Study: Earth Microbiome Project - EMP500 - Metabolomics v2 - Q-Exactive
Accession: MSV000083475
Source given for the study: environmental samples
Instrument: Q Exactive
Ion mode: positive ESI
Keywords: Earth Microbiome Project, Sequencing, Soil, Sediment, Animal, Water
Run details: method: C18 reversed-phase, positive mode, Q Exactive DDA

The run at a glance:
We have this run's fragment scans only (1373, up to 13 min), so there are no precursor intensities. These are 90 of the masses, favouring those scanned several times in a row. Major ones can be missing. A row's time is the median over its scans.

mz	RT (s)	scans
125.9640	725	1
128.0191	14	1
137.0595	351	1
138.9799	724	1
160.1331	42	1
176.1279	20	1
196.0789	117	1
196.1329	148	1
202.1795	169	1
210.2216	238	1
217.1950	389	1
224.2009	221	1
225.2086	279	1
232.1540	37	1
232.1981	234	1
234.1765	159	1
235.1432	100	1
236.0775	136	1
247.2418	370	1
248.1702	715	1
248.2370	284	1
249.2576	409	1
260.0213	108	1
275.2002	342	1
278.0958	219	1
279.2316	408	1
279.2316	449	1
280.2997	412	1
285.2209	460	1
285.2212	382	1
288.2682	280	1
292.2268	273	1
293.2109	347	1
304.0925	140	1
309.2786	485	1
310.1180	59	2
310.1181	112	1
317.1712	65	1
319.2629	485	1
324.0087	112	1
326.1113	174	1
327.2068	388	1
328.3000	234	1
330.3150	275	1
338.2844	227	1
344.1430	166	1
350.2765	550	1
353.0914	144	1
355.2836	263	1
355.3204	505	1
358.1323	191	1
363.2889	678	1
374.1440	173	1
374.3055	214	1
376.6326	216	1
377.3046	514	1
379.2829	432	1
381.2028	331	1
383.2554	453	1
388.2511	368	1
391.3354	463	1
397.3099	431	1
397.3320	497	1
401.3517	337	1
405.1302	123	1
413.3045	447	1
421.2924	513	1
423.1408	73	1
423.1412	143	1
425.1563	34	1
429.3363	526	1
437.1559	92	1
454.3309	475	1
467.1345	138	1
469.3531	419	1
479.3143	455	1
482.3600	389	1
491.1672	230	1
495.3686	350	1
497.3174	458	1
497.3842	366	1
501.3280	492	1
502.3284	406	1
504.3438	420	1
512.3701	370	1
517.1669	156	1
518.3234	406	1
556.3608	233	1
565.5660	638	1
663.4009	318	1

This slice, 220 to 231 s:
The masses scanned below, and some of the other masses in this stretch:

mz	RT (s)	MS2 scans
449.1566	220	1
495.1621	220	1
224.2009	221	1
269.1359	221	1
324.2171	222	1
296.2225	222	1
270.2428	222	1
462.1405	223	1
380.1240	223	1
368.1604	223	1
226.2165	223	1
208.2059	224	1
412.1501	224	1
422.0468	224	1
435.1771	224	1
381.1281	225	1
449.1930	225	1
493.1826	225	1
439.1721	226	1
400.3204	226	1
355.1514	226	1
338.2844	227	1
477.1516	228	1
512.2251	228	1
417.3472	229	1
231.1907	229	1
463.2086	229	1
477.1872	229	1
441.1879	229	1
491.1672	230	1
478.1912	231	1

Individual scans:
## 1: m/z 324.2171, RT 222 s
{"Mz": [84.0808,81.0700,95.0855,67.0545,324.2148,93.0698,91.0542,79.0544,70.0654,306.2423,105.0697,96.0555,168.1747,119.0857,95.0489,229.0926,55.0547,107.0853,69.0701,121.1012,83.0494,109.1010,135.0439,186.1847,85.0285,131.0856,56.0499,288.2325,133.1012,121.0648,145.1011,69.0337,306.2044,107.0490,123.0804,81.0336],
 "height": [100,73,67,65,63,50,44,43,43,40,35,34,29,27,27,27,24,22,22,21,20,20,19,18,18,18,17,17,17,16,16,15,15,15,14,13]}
Ion formula C18H30NO4+; adduct and structure open.
Assigned peaks:
  55.0547: C4H7+
  56.0499: C3H6N+
  67.0545: C5H7+
  69.0337: C4H5O+
  69.0701: C5H9+
  70.0654: C4H8N+
  79.0544: C6H7+
  81.0336: C5H5O+
  81.0700: C6H9+
  83.0494: C5H7O+
  84.0808: C5H10N+
  85.0285: C4H5O2+
  91.0542: C7H7+
  93.0698: C7H9+
  95.0489: C6H7O+
  95.0855: C7H11+
  105.0697: C8H9+
  107.0490: C7H7O+
  107.0853: C8H11+
  109.1010: C8H13+
  119.0857: C9H11+
  121.0648: C8H9O+
  123.0804: C8H11O+
  131.0856: C10H11+ (C8H19NO4 lost)
  133.1012: C10H13+ (C8H17NO4 lost)
  135.0439: C8H7O2+ (C10H23NO2 lost)
  145.1011: C11H13+ (C7H17NO4 lost)
  168.1747: C11H22N+ (C7H8O4 lost)
  186.1847: C11H24NO+ (C7H6O3 lost)
  324.2148: precursor

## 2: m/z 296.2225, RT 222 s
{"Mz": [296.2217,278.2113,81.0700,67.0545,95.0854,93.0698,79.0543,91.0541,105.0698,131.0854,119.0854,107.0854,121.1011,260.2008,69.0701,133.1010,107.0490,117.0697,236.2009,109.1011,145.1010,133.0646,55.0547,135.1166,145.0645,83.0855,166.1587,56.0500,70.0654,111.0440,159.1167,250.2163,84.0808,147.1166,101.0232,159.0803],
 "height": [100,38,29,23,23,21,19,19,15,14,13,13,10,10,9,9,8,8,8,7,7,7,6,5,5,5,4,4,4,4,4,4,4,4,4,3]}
Ion formula C17H30NO3+; adduct and structure open.
Assigned peaks:
  55.0547: C4H7+
  56.0500: C3H6N+
  67.0545: C5H7+
  69.0701: C5H9+
  70.0654: C4H8N+
  79.0543: C6H7+
  81.0700: C6H9+
  83.0855: C6H11+
  84.0808: C5H10N+
  91.0541: C7H7+
  93.0698: C7H9+
  95.0854: C7H11+
  101.0232: C4H5O3+ (C13H25N lost)
  105.0698: C8H9+ (C9H21NO3 lost)
  107.0490: C7H7O+ (C10H23NO2 lost)
  107.0854: C8H11+ (C9H19NO3 lost)
  109.1011: C8H13+ (C9H17NO3 lost)
  111.0440: C6H7O2+ (C11H23NO lost)
  117.0697: C9H9+
  119.0854: C9H11+ (C8H19NO3 lost)
  131.0854: C10H11+
  133.0646: C9H9O+
  133.1010: C10H13+ (C7H17NO3 lost)
  135.1166: C10H15+ (C7H15NO3 lost)
  145.0645: C10H9O+
  145.1010: C11H13+
  147.1166: C11H15+ (C6H15NO3 lost)
  159.0803: C11H11O+
  159.1167: C12H15+
  166.1587: C11H20N+ (C6H10O3 lost)
  236.2009: C15H26NO+ (C2H4O2 lost)
  250.2163: C16H28NO+ (CH2O2 lost)
  260.2008: C17H26NO+ (2 H2O lost)
  278.2113: C17H28NO2+ (H2O lost)
  296.2217: precursor

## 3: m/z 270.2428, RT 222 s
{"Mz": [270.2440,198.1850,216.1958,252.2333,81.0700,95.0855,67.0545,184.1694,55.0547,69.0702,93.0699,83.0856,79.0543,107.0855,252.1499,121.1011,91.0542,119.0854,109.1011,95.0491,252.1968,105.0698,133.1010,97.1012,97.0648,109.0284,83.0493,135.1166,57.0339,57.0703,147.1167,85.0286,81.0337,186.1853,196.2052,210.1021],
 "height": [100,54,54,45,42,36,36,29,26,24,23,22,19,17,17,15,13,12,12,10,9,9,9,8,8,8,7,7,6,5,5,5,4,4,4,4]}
Ion formula C16H32NO2+; adduct and structure open.
Assigned peaks:
  55.0547: C4H7+
  57.0339: C3H5O+
  57.0703: C4H9+
  67.0545: C5H7+
  69.0702: C5H9+
  79.0543: C6H7+
  81.0337: C5H5O+
  81.0700: C6H9+ (C10H23NO2 lost)
  83.0493: C5H7O+ (C11H25NO lost)
  83.0856: C6H11+ (C10H21NO2 lost)
  85.0286: C4H5O2+ (C12H27N lost)
  91.0542: C7H7+
  93.0699: C7H9+
  95.0491: C6H7O+
  95.0855: C7H11+ (C9H21NO2 lost)
  97.0648: C6H9O+ (C10H23NO lost)
  97.1012: C7H13+ (C9H19NO2 lost)
  105.0698: C8H9+
  107.0855: C8H11+
  109.1011: C8H13+ (C8H19NO2 lost)
  119.0854: C9H11+
  133.1010: C10H13+
  135.1166: C10H15+
  147.1167: C11H15+
  184.1694: C11H22NO+ (C5H10O lost)
  186.1853: C11H24NO+ (C5H8O lost)
  196.2052: C13H26N+ (C3H6O2 lost)
  198.1850: C12H24NO+ (C4H8O lost)
  216.1958: C12H26NO2+ (C4H6 lost)
  270.2440: precursor

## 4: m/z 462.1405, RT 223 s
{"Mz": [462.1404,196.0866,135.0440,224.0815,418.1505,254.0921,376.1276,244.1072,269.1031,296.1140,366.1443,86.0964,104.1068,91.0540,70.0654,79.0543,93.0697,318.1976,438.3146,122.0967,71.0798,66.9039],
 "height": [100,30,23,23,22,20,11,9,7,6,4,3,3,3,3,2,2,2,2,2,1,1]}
Precursor loses CO2 to 418.1505. By mass alone: 122.0967 C8H12N+, 104.1068 C5H14NO+, 93.0697 C7H9+, 91.0540 C7H7+, 86.0964 C5H12N+, 79.0543 C6H7+, 70.0654 C4H8N+. No confident formula. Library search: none.

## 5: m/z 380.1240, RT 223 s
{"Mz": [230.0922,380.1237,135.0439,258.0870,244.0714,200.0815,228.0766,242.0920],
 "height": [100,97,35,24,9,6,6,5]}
Ion C20H18N3O5+, likely [M+H]+ of C20H17N3O5; structure open.
Assigned peaks:
  135.0439: C8H7O2+
  200.0815: C11H10N3O+ (C9H8O4 lost)
  228.0766: C12H10N3O2+ (C8H8O3 lost)
  230.0922: C12H12N3O2+ (C8H6O3 lost)
  242.0920: C13H12N3O2+ (C7H6O3 lost)
  244.0714: C12H10N3O3+ (C8H8O2 lost)
  258.0870: C13H12N3O3+ (C7H6O2 lost)
  380.1237: precursor

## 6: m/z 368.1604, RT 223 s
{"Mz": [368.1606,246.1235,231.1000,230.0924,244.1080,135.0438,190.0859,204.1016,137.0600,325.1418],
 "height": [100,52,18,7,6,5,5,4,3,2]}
Ion C20H22N3O4+, likely [M+H]+ of C20H21N3O4; structure open. Likely class: Benzodioxoles.
Assigned peaks:
  135.0438: C8H7O2+
  137.0600: C8H9O2+
  190.0859: C11H12NO2+ (C9H10N2O2 lost)
  204.1016: C12H14NO2+ (C8H8N2O2 lost)
  230.0924: C12H12N3O2+ (C8H10O2 lost)
  231.1000: C12H13N3O2+•
  244.1080: C13H14N3O2+ (C7H8O2 lost)
  246.1235: C13H16N3O2+ (C7H6O2 lost)
  368.1606: precursor

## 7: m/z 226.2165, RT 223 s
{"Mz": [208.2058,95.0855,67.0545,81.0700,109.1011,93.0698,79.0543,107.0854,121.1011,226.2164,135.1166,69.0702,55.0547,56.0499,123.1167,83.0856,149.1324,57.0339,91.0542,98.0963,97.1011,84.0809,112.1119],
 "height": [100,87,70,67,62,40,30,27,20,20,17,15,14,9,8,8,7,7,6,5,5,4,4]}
Ion C14H28NO+, likely [M+H]+ of C14H27NO; structure open.
Assigned peaks:
  55.0547: C4H7+ (C10H21NO lost)
  56.0499: C3H6N+ (C11H22O lost)
  57.0339: C3H5O+ (C11H23N lost)
  67.0545: C5H7+ (C9H21NO lost)
  69.0702: C5H9+ (C9H19NO lost)
  79.0543: C6H7+
  81.0700: C6H9+ (C8H19NO lost)
  83.0856: C6H11+ (C8H17NO lost)
  84.0809: C5H10N+ (C9H18O lost)
  91.0542: C7H7+
  93.0698: C7H9+
  95.0855: C7H11+ (C7H17NO lost)
  97.1011: C7H13+ (C7H15NO lost)
  98.0963: C6H12N+ (C8H16O lost)
  107.0854: C8H11+
  109.1011: C8H13+ (C6H15NO lost)
  112.1119: C7H14N+ (C7H14O lost)
  123.1167: C9H15+ (C5H13NO lost)
  149.1324: C11H17+
  208.2058: C14H26N+ (H2O lost)
  226.2164: precursor

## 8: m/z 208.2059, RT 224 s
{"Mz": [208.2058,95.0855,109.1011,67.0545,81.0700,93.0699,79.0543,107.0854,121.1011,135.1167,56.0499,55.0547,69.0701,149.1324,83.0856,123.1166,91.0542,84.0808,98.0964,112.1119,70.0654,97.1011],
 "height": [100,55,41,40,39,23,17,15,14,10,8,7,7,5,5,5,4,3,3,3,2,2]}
Comes out with scan 7, and together they fit one molecule, C14H27NO, as [M+H]+ there and [M+H-H2O]+ here. So this ion is probably C14H26N+.
Assigned peaks:
  55.0547: C4H7+ (C10H19N lost)
  56.0499: C3H6N+ (C11H20 lost)
  67.0545: C5H7+ (C9H19N lost)
  69.0701: C5H9+ (C9H17N lost)
  70.0654: C4H8N+ (C10H18 lost)
  79.0543: C6H7+ (C8H19N lost)
  81.0700: C6H9+ (C8H17N lost)
  83.0856: C6H11+ (C8H15N lost)
  84.0808: C5H10N+ (C9H16 lost)
  91.0542: C7H7+
  93.0699: C7H9+ (C7H17N lost)
  95.0855: C7H11+ (C7H15N lost)
  97.1011: C7H13+ (C7H13N lost)
  98.0964: C6H12N+ (C8H14 lost)
  107.0854: C8H11+ (C6H15N lost)
  109.1011: C8H13+ (C6H13N lost)
  112.1119: C7H14N+ (C7H12 lost)
  123.1166: C9H15+ (C5H11N lost)
  135.1167: C10H15+ (C4H11N lost)
  149.1324: C11H17+ (C3H9N lost)
  208.2058: precursor

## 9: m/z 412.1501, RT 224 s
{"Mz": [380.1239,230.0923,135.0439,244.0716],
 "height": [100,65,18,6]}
Best formula C21H21N3O6 as [M+H]+; not identified further.
Assigned peaks:
  135.0439: C8H7O2+
  230.0923: C12H12N3O2+ (C9H10O4 lost)
  244.0716: C12H10N3O3+ (C9H12O3 lost)
  380.1239: C20H18N3O5+ (CH4O lost)

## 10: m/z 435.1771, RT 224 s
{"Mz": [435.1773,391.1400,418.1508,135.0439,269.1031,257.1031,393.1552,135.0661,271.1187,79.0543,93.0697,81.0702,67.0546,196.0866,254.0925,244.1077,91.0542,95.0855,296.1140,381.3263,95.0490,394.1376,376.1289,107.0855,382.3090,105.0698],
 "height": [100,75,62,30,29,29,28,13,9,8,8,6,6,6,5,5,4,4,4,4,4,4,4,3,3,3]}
Ion formula C22H23N6O4+; adduct and structure open.
Assigned peaks:
  67.0546: C5H7+
  79.0543: C6H7+
  81.0702: C6H9+
  91.0542: C7H7+
  93.0697: C7H9+
  95.0490: C6H7O+
  95.0855: C7H11+
  105.0698: C8H9+
  107.0855: C8H11+
  135.0439: C8H7O2+
  135.0661: C6H7N4+
  196.0866: C12H10N3+
  244.1077: C13H14N3O2+ (C9H9N3O2 lost)
  254.0925: C14H12N3O2+ (C8H11N3O2 lost)
  257.1031: C13H13N4O2+ (C9H10N2O2 lost)
  269.1031: C14H13N4O2+ (C8H10N2O2 lost)
  271.1187: C14H15N4O2+ (C8H8N2O2 lost)
  296.1140: C15H14N5O2+ (C7H9NO2 lost)
  376.1289: C21H18N3O4+ (CH5N3 lost)
  391.1400: C21H19N4O4+ (CH4N2 lost)
  393.1552: C21H21N4O4+ (CH2N2 lost)
  418.1508: C22H20N5O4+ (NH3 lost)
  435.1773: precursor

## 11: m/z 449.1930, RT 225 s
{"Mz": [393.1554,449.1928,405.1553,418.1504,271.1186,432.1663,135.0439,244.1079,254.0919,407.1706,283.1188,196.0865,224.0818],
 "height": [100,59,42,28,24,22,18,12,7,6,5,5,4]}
Ion C23H25N6O4+, likely [M+H]+ of C23H24N6O4; structure open.
Assigned peaks:
  135.0439: C8H7O2+
  196.0865: C12H10N3+
  224.0818: C13H10N3O+
  244.1079: C13H14N3O2+
  254.0919: C14H12N3O2+ (C9H13N3O2 lost)
  271.1186: C14H15N4O2+ (C9H10N2O2 lost)
  283.1188: C15H15N4O2+ (C8H10N2O2 lost)
  393.1554: C21H21N4O4+ (C2H4N2 lost)
  405.1553: C22H21N4O4+ (CH4N2 lost)
  407.1706: C22H23N4O4+ (CH2N2 lost)
  418.1504: C22H20N5O4+ (CH5N lost)
  432.1663: C23H22N5O4+ (NH3 lost)
  449.1928: precursor

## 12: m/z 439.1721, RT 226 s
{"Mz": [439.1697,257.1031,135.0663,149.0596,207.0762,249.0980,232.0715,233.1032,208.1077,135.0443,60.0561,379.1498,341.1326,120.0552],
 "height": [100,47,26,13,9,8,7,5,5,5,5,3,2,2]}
Tentative composition C21H23N6O5+.
Assigned peaks:
  120.0552: C6H6N3+
  135.0443: C8H7O2+
  135.0663: C6H7N4+
  149.0596: C9H9O2+
  207.0762: C10H11N2O3+
  208.1077: C10H14N3O2+
  232.0715: C11H10N3O3+
  233.1032: C11H13N4O2+
  249.0980: C11H13N4O3+ (C10H10N2O2 lost)
  257.1031: C13H13N4O2+ (C8H10N2O3 lost)
  379.1498: C19H19N6O3+ (C2H4O2 lost)
  439.1697: precursor

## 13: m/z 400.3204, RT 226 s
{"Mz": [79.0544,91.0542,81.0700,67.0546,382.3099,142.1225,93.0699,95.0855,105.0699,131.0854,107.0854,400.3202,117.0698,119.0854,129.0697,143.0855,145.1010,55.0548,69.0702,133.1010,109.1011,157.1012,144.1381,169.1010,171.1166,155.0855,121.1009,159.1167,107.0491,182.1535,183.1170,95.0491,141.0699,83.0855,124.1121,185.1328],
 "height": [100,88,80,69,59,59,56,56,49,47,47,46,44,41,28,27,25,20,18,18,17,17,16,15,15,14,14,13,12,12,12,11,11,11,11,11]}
Ion formula C26H42NO2+; adduct and structure open.
Assigned peaks:
  55.0548: C4H7+
  67.0546: C5H7+
  69.0702: C5H9+
  79.0544: C6H7+
  81.0700: C6H9+
  83.0855: C6H11+
  91.0542: C7H7+
  93.0699: C7H9+
  95.0491: C6H7O+
  95.0855: C7H11+
  105.0699: C8H9+
  107.0491: C7H7O+
  107.0854: C8H11+
  109.1011: C8H13+
  117.0698: C9H9+
  119.0854: C9H11+
  124.1121: C8H14N+
  129.0697: C10H9+
  131.0854: C10H11+
  133.1010: C10H13+
  141.0699: C11H9+
  142.1225: C8H16NO+
  143.0855: C11H11+
  144.1381: C8H18NO+
  145.1010: C11H13+
  155.0855: C12H11+
  157.1012: C12H13+
  159.1167: C12H15+
  169.1010: C13H13+
  171.1166: C13H15+
  182.1535: C11H20NO+
  183.1170: C14H15+
  185.1328: C14H17+
  382.3099: C26H40NO+ (H2O lost)
  400.3202: precursor

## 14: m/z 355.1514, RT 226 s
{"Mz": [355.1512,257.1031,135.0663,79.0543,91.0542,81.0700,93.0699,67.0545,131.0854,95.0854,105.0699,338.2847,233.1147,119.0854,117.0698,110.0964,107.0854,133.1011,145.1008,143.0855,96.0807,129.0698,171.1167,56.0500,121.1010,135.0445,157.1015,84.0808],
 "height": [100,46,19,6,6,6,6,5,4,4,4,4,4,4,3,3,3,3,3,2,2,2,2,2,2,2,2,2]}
Tentative composition C19H24NaO5+. Another ion of the same compound would help confirm this.

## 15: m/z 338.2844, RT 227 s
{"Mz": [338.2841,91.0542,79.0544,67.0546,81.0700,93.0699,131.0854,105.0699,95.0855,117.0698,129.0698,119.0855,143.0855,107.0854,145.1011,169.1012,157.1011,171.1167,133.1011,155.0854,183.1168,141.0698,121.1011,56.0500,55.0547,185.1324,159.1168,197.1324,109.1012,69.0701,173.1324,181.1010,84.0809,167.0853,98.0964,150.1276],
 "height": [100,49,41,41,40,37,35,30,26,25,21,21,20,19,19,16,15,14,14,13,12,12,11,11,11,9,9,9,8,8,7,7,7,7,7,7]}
Ranked ion formulas (unconfirmed): C24H36N+ 0.82. Under C24H36N+: fragments: 197.1324 C15H17+, 185.1324 C14H17+, 183.1168 C14H15+, 181.1010 C14H13+, 173.1324 C13H17+, 171.1167 C13H15+, 169.1012 C13H13+, 167.0853 C13H11+, 159.1168 C12H15+, 157.1011 C12H13+, 155.0854 C12H11+, 150.1276 C10H16N+, 145.1011 C11H13+, 143.0855 C11H11+, 141.0698 C11H9+, 133.1011 C10H13+, 131.0854 C10H11+, 129.0698 C10H9+, 119.0855 C9H11+, 117.0698 C9H9+, 109.1012 C8H13+, 107.0854 C8H11+, 105.0699 C8H9+, 98.0964 C6H12N+, 95.0855 C7H11+, 93.0699 C7H9+, 91.0542 C7H7+, 84.0809 C5H10N+, 81.0700 C6H9+, 79.0544 C6H7+, 69.0701 C5H9+, 67.0546 C5H7+, 56.0500 C3H6N+, 55.0547 C4H7+. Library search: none.

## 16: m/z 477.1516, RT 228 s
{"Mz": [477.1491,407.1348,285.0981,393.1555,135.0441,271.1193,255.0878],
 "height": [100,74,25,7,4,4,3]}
No confident formula. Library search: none.

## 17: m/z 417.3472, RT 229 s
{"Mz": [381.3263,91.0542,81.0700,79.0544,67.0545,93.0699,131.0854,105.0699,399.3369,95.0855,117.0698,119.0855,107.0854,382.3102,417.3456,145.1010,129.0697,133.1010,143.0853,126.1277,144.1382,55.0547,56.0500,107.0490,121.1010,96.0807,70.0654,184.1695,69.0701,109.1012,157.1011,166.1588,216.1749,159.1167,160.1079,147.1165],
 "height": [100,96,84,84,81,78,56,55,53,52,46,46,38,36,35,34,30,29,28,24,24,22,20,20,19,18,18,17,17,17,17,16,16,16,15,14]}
Tentative composition C26H45N2O2+.
Assigned peaks:
  55.0547: C4H7+
  56.0500: C3H6N+
  67.0545: C5H7+
  69.0701: C5H9+
  70.0654: C4H8N+
  79.0544: C6H7+
  81.0700: C6H9+
  91.0542: C7H7+
  93.0699: C7H9+
  95.0855: C7H11+
  96.0807: C6H10N+
  105.0699: C8H9+
  107.0490: C7H7O+
  107.0854: C8H11+
  109.1012: C8H13+
  117.0698: C9H9+
  119.0855: C9H11+
  126.1277: C8H16N+
  129.0697: C10H9+
  131.0854: C10H11+
  133.1010: C10H13+
  143.0853: C11H11+
  144.1382: C8H18NO+
  145.1010: C11H13+
  147.1165: C11H15+
  157.1011: C12H13+
  159.1167: C12H15+
  166.1588: C11H20N+
  184.1695: C11H22NO+
  216.1749: C15H22N+
  381.3263: C26H41N2+ (2 H2O lost)
  382.3102: C26H40NO+ (H2O + NH3 lost)
  399.3369: C26H43N2O+ (H2O lost)
  417.3456: precursor

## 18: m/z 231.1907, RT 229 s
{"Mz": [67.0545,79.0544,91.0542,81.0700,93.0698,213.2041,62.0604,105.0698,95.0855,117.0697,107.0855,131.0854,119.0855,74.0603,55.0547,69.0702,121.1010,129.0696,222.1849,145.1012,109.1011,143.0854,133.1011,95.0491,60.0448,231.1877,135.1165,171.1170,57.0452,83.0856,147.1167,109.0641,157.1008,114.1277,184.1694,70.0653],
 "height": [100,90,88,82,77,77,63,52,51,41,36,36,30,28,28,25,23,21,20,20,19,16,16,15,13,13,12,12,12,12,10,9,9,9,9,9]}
By mass alone: 114.1277 C7H16N+, 83.0856 C6H11+, 70.0653 C4H8N+, 69.0702 C5H9+. No confident formula. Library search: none.

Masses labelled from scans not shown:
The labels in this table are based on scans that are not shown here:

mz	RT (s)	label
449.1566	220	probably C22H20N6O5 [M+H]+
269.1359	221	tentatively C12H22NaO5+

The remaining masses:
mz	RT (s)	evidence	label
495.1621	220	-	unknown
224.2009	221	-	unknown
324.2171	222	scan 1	C18H30NO4+
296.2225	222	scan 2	C17H30NO3+
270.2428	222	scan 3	C16H32NO2+
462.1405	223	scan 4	unknown
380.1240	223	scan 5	probably C20H17N3O5 [M+H]+
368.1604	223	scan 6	probably C20H21N3O4 [M+H]+
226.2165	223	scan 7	probably C14H27NO [M+H]+
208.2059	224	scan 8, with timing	probably [M+H-H2O]+ of the molecule that gives 226.2165 (C14H27NO)
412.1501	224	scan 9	probably C21H21N3O6 [M+H]+
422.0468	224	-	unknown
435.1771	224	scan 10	C22H23N6O4+
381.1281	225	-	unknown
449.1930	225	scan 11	probably C23H24N6O4 [M+H]+
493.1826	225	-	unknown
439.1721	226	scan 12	tentatively C21H23N6O5+
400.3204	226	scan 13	C26H42NO2+
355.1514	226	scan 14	tentatively C19H24NaO5+
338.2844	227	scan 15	unknown
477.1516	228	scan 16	unknown
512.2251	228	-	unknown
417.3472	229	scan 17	tentatively C26H45N2O2+
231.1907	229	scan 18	unknown
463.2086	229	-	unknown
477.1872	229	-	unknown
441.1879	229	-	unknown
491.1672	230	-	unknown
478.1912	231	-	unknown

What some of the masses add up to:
- At 223 s, 2 masses probably come from one molecule, C14H27NO: 226.2165 [M+H]+ and 208.2059 [M+H-H2O]+.